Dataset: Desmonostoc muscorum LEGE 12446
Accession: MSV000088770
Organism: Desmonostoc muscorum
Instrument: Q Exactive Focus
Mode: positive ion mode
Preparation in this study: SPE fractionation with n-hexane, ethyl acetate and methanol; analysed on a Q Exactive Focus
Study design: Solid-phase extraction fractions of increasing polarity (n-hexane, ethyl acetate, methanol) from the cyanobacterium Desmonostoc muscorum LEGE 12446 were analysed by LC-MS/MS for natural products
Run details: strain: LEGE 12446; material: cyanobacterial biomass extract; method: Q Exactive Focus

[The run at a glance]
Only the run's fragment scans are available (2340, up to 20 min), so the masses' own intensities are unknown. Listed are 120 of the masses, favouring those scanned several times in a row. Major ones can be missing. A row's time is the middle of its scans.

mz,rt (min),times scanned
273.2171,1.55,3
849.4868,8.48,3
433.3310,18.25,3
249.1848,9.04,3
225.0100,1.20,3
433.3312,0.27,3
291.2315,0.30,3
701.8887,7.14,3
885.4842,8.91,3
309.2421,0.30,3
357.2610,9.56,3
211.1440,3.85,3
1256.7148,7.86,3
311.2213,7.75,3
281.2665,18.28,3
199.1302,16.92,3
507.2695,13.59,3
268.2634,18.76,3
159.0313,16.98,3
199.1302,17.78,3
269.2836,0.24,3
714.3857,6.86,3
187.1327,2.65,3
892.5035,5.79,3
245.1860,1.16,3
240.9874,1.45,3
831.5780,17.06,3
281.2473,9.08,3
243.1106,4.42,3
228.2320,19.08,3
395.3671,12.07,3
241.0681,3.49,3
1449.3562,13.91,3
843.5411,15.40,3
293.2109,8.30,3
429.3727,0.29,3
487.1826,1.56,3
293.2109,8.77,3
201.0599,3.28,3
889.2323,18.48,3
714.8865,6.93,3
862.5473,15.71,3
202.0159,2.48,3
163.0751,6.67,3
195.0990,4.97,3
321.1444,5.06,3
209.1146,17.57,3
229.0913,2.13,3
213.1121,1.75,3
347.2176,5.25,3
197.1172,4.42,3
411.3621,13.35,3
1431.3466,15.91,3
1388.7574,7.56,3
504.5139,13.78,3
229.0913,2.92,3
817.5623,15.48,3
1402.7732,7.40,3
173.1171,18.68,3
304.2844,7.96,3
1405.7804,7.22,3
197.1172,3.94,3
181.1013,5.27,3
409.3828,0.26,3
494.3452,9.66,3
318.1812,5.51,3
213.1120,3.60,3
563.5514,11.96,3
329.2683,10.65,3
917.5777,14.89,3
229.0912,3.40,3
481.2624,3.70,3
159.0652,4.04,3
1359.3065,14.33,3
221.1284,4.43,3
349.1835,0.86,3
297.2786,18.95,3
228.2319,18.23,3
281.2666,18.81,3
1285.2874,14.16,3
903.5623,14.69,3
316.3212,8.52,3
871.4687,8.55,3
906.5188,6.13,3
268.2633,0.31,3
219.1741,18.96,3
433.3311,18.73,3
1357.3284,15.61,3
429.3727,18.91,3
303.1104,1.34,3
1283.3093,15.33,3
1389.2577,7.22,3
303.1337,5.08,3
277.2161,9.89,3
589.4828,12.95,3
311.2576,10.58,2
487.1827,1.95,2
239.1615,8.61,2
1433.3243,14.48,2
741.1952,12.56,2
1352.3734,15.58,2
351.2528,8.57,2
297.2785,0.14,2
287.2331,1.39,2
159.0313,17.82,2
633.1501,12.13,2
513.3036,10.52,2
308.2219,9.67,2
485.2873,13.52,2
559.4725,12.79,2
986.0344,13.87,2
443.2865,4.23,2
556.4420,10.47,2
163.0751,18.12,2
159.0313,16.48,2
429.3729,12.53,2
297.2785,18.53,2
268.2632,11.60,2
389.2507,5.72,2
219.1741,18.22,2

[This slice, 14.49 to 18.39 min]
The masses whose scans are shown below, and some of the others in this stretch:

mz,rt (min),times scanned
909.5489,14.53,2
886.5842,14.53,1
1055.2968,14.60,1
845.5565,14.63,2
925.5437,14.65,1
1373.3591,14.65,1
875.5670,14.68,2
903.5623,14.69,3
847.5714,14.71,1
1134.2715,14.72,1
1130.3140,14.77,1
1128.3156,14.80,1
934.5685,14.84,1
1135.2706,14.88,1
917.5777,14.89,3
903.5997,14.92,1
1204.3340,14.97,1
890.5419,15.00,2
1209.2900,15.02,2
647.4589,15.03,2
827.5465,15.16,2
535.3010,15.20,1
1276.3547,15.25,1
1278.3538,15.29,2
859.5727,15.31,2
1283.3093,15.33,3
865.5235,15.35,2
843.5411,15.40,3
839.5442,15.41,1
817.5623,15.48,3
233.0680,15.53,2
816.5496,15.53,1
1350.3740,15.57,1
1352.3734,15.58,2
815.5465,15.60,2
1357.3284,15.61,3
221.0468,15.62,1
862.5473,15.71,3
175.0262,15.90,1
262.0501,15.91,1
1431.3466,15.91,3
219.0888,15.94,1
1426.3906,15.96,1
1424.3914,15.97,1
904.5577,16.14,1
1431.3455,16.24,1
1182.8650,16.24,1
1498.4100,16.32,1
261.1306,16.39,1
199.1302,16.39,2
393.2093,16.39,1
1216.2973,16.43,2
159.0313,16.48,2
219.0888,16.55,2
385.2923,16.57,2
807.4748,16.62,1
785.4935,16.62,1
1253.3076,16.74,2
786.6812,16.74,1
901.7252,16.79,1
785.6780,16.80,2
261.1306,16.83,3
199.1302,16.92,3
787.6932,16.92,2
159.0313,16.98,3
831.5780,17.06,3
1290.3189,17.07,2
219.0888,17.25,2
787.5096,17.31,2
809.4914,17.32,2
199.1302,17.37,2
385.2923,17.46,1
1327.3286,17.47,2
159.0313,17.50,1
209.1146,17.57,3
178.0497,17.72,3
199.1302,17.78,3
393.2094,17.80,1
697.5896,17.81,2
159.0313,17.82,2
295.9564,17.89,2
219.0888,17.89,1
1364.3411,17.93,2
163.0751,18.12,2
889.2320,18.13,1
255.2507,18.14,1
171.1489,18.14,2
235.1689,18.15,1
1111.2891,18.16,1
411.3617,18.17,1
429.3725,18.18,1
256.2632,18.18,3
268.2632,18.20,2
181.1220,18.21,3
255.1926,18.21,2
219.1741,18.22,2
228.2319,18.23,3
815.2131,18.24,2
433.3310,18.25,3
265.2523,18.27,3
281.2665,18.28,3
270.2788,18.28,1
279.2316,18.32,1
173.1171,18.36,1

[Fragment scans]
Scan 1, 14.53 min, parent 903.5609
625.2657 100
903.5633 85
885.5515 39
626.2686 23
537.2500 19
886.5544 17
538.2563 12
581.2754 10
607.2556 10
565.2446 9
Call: Best ion formula, uncertain: C55H75N4O7+. The call may need more than this one scan.

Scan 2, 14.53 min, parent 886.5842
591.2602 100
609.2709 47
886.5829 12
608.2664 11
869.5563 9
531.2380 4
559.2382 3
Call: Best ion formula, uncertain: C55H76N5O5+. Another ion of the same compound would help confirm this.

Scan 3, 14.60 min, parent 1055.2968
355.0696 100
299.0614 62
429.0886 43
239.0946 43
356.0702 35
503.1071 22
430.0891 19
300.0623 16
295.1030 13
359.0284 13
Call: Likely siloxane background ion.

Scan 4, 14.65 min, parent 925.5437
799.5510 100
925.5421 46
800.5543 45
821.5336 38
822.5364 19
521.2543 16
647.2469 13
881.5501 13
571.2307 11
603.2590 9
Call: Best ion formula, uncertain: C55H74N4NaO7+.

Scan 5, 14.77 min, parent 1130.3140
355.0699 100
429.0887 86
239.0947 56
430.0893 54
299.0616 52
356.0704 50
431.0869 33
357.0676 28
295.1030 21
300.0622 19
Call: Likely siloxane background ion.

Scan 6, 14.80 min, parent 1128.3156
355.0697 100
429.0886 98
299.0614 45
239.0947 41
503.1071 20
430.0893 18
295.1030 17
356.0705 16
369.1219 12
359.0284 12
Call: Likely siloxane background ion.

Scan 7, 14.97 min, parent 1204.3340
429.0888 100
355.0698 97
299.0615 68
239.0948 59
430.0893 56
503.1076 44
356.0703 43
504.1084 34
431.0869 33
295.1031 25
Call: Likely siloxane background ion.

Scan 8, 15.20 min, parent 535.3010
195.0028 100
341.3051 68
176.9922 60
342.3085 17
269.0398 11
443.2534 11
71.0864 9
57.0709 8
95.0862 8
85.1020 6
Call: Low-mass fragments fit 95.0862 C7H11+, 85.1020 C6H13+, 71.0864 C5H11+.

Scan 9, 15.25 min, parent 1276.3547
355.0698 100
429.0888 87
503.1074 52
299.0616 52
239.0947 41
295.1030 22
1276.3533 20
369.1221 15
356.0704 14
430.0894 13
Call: Likely siloxane background ion.

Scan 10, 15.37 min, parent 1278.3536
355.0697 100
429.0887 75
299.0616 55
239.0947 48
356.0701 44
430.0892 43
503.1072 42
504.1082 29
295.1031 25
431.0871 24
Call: Likely siloxane background ion.

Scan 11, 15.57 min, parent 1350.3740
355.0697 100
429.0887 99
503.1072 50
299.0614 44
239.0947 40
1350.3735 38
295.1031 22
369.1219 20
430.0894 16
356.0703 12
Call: Likely siloxane background ion.

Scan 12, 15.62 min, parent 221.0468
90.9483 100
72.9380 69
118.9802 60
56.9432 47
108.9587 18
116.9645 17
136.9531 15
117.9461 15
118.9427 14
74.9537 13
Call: Likely inorganic or metal-containing ion.

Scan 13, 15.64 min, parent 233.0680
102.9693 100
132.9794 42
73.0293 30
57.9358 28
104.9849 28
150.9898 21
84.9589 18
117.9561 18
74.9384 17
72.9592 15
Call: Low-mass fragments fit 73.0293 C3H5O2+.

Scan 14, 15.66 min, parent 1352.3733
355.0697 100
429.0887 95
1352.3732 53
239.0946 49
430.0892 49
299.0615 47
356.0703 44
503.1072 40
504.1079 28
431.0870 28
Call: Likely siloxane background ion.

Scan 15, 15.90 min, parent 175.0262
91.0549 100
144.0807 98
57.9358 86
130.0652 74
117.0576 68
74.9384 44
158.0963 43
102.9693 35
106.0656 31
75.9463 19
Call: Unassigned.

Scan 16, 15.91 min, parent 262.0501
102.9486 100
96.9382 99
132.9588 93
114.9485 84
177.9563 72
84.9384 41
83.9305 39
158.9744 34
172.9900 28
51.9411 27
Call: Likely inorganic or metal-containing ion.

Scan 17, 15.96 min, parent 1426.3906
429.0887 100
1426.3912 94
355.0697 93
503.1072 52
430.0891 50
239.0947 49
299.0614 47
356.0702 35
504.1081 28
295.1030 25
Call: Likely siloxane background ion.

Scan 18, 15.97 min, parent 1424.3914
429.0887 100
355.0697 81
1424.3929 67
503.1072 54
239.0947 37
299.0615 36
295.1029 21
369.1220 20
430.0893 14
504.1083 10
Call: Likely siloxane background ion.

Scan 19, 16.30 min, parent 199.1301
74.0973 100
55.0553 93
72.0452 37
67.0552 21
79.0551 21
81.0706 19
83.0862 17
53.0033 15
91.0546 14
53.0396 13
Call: Best ion formula, uncertain: C9H20NaO3+.
Assigned peaks: 83.0862 C6H11+ | 81.0706 C6H9+ | 79.0551 C6H7+ | 67.0552 C5H7+ | 55.0553 C4H7+ | 53.0396 C4H5+

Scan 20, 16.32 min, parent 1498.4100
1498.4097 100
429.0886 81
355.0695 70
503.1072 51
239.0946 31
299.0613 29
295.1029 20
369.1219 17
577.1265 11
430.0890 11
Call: Likely siloxane background ion.

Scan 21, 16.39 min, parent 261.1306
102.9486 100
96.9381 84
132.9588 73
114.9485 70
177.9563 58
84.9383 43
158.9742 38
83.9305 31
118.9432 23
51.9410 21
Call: Likely inorganic or metal-containing ion.

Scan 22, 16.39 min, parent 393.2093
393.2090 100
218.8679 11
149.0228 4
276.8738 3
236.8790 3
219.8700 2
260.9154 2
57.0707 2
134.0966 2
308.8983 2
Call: Unknown.

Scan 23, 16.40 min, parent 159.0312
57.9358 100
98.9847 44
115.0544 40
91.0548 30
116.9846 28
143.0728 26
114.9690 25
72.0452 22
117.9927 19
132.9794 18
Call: Reads as nickel adduct ion (NiC6H13O+).

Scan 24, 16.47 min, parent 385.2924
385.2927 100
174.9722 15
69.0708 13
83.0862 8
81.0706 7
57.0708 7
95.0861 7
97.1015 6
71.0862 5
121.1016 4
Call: Low-mass fragments fit 121.1016 C9H13+, 97.1015 C7H13+, 95.0861 C7H11+, 83.0862 C6H11+, 81.0706 C6H9+, 71.0862 C5H11+, 69.0708 C5H9+.

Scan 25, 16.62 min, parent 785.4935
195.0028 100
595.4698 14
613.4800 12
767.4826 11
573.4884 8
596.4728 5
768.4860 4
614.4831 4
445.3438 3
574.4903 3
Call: Composition C40H75NaO11P+; not identified further.

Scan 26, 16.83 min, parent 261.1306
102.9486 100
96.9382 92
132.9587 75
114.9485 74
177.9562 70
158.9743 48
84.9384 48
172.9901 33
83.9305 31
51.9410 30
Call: Likely inorganic or metal-containing ion.

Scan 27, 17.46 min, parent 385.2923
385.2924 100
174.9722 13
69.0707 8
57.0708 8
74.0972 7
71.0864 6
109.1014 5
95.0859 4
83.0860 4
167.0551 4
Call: Low-mass fragments fit 109.1014 C8H13+, 95.0859 C7H11+, 83.0860 C6H11+, 74.0972 C4H12N+, 71.0864 C5H11+, 69.0707 C5H9+.

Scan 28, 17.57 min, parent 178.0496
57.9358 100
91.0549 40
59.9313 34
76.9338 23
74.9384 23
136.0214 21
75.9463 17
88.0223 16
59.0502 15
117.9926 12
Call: Low-mass fragments fit 91.0549 C7H7+.

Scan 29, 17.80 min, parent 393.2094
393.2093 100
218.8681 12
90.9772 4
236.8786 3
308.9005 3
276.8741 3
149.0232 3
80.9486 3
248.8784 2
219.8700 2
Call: Unassigned.

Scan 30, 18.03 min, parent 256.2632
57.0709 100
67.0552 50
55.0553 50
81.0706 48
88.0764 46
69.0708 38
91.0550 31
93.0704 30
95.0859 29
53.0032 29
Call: Composition C16H34NO+; not identified further.
Assigned peaks: 95.0859 C7H11+ | 93.0704 C7H9+ | 81.0706 C6H9+ | 69.0708 C5H9+ | 67.0552 C5H7+ | 57.0709 C4H9+ | 55.0553 C4H7+

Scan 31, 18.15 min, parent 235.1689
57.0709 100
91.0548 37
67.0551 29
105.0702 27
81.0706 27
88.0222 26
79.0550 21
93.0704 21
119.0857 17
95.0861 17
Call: Ion C15H23O2+, likely [M+H]+ of C15H22O2; structure open.
Possible structures for C15H22O2 [M+H]+ (probability): 3,5-Ditert-butyl-4-hydroxybenzaldehyde, CC(C)(C)c1cc(C=O)cc(C(C)(C)C)c1O, p=0.15 | 3,5-Di-tert-butylsalicylaldehyde, CC(C)(C)c1cc(C=O)c(O)c(C(C)(C)C)c1, p=0.03 | none of these, p=0.82
Assigned peaks: 119.0857 C9H11+ | 105.0702 C8H9+ | 95.0861 C7H11+ | 93.0704 C7H9+ | 91.0548 C7H7+ | 81.0706 C6H9+ | 79.0550 C6H7+ | 67.0551 C5H7+ | 57.0709 C4H9+

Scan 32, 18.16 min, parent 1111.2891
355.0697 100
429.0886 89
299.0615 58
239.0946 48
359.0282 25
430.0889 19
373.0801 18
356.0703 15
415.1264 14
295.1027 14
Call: Likely siloxane background ion.

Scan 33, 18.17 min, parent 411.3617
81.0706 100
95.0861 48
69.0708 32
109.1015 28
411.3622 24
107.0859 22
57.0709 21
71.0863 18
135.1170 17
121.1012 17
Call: Ion C29H47O+, likely [M+H]+ of C29H46O; structure open. Likely class: Steroids and steroid derivatives.
Possible structures (probability): Stigmasta-3,5-dien-7-one, CCC(CCC(C)C1CCC2C3C(=O)C=C4C=CCCC4(C)C3CCC12C)C(C)C as [M+H]+, p=0.17 | CCC(CCC(C)C1CCC2C3C(=O)C=C4CC(O)CCC4(C)C3CCC12C)C(C)C as [M+H-H2O]+, p=0.06 | Stigmasta-4,6-dien-3-one, CCC(CCC(C)C1CCC2C3C=CC4=CC(=O)CCC4(C)C3CCC12C)C(C)C as [M+H]+, p=0.04 | none of these, p=0.73
Assigned peaks: 411.3622 C29H47O+ precursor | 135.1170 C10H15+ | 121.1012 C9H13+ | 109.1015 C8H13+ | 107.0859 C8H11+ | 95.0861 C7H11+ | 81.0706 C6H9+ | 71.0863 C5H11+ | 69.0708 C5H9+ | 57.0709 C4H9+

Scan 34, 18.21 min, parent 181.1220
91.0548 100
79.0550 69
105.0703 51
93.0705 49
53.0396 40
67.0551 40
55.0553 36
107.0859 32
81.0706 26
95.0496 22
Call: Ion C11H17O2+, likely [M+H]+ of C11H16O2; structure open.
Possible structures for C11H16O2 [M+H]+ (probability): Dihydroactinidiolide, CC1(C)CCCC2(C)OC(=O)C=C12, p=0.18 | 5-methyl-6-[(1E,3E)-penta-1,3-dienyl]oxan-2-one, CC=CC=CC1OC(=O)CCC1C, p=0.06 | C=C(C)C1CC(=O)C2(C)OC2(C)C1, p=0.05 | 6,6,8-trimethyl-2-oxabicyclo[3.3.1]non-7-en-3-one, CC1=CC(C)(C)C2CC(=O)OC1C2, p=0.03 | none of these, p=0.68
Assigned peaks: 107.0859 C8H11+ (loss of C3H6O2) | 105.0703 C8H9+ (loss of C3H8O2) | 95.0496 C6H7O+ (loss of C5H10O) | 93.0705 C7H9+ (loss of C4H8O2) | 91.0548 C7H7+ (loss of C4H10O2) | 81.0706 C6H9+ | 79.0550 C6H7+ | 67.0551 C5H7+ | 55.0553 C4H7+ | 53.0396 C4H5+

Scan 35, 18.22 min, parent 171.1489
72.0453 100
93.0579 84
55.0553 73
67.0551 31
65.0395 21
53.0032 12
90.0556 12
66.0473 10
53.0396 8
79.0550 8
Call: Ion C9H19N2O+, likely [M+H]+ of C9H18N2O; structure open.
Possible structures for C9H18N2O [M+H]+ (probability): 3-Cyclohexyl-1,1-dimethylurea, CN(C)C(=O)NC1CCCCC1, p=0.31 | none of these, p=0.69
Assigned peaks: 93.0579 C6H7N+• | 79.0550 C6H7+ | 72.0453 C3H6NO+ (loss of C6H13N) | 67.0551 C5H7+ | 65.0395 C5H5+ | 55.0553 C4H7+ | 53.0396 C4H5+ | 53.0032 C3HO+

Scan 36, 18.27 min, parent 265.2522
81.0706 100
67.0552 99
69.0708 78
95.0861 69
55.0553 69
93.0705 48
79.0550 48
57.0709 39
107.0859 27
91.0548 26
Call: Composition C18H33O+; not identified further.
Assigned peaks: 107.0859 C8H11+ | 95.0861 C7H11+ | 93.0705 C7H9+ | 91.0548 C7H7+ | 81.0706 C6H9+ | 79.0550 C6H7+ | 69.0708 C5H9+ | 67.0552 C5H7+ | 57.0709 C4H9+ | 55.0553 C4H7+

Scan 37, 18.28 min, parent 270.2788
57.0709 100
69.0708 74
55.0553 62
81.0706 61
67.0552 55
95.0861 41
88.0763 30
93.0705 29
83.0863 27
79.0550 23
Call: Composition C17H36NO+; not identified further.
Assigned peaks: 95.0861 C7H11+ | 93.0705 C7H9+ | 88.0763 C4H10NO+ | 83.0863 C6H11+ | 81.0706 C6H9+ | 79.0550 C6H7+ | 69.0708 C5H9+ | 67.0552 C5H7+ | 57.0709 C4H9+ | 55.0553 C4H7+

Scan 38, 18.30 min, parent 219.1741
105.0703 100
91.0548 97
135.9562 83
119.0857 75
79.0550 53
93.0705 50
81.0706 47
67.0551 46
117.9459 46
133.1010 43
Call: Composition C15H23O+; not identified further.
Assigned peaks: 133.1010 C10H13+ (loss of C5H10O) | 119.0857 C9H11+ | 105.0703 C8H9+ | 93.0705 C7H9+ | 91.0548 C7H7+ | 81.0706 C6H9+ | 79.0550 C6H7+ | 67.0551 C5H7+

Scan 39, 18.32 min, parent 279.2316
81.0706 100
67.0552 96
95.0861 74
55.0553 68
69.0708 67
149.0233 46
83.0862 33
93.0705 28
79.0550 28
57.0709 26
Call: Composition C18H31O2+; not identified further.
Assigned peaks: 95.0861 C7H11+ | 93.0705 C7H9+ | 83.0862 C6H11+ | 81.0706 C6H9+ | 79.0550 C6H7+ | 69.0708 C5H9+ | 67.0552 C5H7+ | 57.0709 C4H9+ | 55.0553 C4H7+

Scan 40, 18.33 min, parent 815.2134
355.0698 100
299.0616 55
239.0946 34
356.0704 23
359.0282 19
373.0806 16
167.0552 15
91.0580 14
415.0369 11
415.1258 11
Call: Likely siloxane background ion.

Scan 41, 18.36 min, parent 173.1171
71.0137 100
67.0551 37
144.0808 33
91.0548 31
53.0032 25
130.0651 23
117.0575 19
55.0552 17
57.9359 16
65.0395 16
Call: Ion C9H17O3+, likely [M+H]+ of C9H16O3; structure open.
Assigned peaks: 91.0548 C7H7+ | 71.0137 C3H3O2+ | 67.0551 C5H7+ | 65.0395 C5H5+ | 55.0552 C4H7+ | 53.0032 C3HO+

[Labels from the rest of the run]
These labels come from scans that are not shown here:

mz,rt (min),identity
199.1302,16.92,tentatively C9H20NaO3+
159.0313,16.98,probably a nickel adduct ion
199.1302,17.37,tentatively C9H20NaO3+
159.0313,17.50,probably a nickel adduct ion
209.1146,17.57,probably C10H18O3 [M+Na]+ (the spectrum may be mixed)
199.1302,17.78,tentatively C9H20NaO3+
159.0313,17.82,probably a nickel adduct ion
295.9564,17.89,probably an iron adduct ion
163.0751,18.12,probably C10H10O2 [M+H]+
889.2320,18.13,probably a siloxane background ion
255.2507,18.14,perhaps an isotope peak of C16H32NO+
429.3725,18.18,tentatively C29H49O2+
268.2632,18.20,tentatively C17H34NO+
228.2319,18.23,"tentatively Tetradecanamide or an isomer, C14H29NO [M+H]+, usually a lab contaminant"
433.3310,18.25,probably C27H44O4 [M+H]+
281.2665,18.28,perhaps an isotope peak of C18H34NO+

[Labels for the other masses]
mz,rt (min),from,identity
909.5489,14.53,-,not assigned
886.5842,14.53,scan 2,tentatively C55H76N5O5+
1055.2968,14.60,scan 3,probably a siloxane background ion
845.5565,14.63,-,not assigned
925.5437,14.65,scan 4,tentatively C55H74N4NaO7+
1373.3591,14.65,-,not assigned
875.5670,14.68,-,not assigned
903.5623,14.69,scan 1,tentatively C55H75N4O7+
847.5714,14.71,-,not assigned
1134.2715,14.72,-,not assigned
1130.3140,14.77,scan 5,probably a siloxane background ion
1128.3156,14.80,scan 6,probably a siloxane background ion
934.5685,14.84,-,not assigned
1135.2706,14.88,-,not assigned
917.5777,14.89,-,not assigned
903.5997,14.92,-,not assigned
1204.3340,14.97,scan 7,probably a siloxane background ion
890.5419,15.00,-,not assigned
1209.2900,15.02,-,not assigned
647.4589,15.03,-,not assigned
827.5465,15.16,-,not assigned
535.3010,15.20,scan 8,not assigned
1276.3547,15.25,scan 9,probably a siloxane background ion
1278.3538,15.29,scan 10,probably a siloxane background ion
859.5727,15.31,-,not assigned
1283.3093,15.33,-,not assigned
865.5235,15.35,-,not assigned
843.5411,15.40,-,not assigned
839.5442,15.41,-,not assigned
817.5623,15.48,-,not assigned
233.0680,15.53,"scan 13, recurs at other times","not assigned (perhaps background, or a peak's tail)"
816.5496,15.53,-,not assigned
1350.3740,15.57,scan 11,probably a siloxane background ion
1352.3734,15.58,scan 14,probably a siloxane background ion
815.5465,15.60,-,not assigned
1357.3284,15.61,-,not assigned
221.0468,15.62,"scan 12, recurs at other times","probably an inorganic or metal-containing ion (perhaps background, or a peak's tail)"
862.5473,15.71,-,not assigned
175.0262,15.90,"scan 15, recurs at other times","not assigned (perhaps background, or a peak's tail)"
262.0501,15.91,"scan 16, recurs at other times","probably an inorganic or metal-containing ion (perhaps background, or a peak's tail)"
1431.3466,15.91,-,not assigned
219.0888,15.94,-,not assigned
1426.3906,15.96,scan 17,probably a siloxane background ion
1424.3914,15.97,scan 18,probably a siloxane background ion
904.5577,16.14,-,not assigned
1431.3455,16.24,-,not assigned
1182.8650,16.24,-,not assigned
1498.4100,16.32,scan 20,probably a siloxane background ion
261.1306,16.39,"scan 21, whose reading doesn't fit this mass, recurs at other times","not assigned (perhaps background, or a peak's tail)"
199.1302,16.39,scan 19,tentatively C9H20NaO3+
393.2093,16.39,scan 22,not assigned
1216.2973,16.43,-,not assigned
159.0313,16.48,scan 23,probably a nickel adduct ion
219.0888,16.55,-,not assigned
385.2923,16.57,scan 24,not assigned
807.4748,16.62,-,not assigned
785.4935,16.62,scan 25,probably C40H75NaO11P+
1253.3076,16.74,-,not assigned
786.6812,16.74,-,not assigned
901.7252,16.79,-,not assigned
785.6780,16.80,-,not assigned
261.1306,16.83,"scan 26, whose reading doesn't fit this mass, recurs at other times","not assigned (perhaps background, or a peak's tail)"
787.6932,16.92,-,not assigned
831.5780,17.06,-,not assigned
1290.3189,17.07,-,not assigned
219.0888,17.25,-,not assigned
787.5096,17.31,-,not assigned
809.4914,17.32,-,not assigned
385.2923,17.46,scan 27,not assigned
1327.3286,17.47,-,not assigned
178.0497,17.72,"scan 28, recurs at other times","not assigned (perhaps background, or a peak's tail)"
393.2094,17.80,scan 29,not assigned
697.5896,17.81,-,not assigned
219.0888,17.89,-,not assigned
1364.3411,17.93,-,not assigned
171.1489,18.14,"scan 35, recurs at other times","probably C9H18N2O [M+H]+ (perhaps background, or a peak's tail)"
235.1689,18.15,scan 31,probably C15H22O2 [M+H]+
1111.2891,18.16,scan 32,probably a siloxane background ion
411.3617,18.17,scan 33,probably C29H46O [M+H]+
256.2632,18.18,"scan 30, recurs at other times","C16H34NO+ (perhaps background, or a peak's tail)"
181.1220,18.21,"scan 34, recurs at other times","probably C11H16O2 [M+H]+ (perhaps background, or a peak's tail)"
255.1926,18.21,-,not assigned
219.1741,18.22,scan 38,C15H23O+
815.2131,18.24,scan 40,probably a siloxane background ion
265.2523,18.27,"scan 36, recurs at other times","C18H33O+ (perhaps background, or a peak's tail)"
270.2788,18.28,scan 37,C17H36NO+
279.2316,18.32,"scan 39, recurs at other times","C18H31O2+ (perhaps background, or a peak's tail)"
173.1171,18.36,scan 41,probably C9H16O3 [M+H]+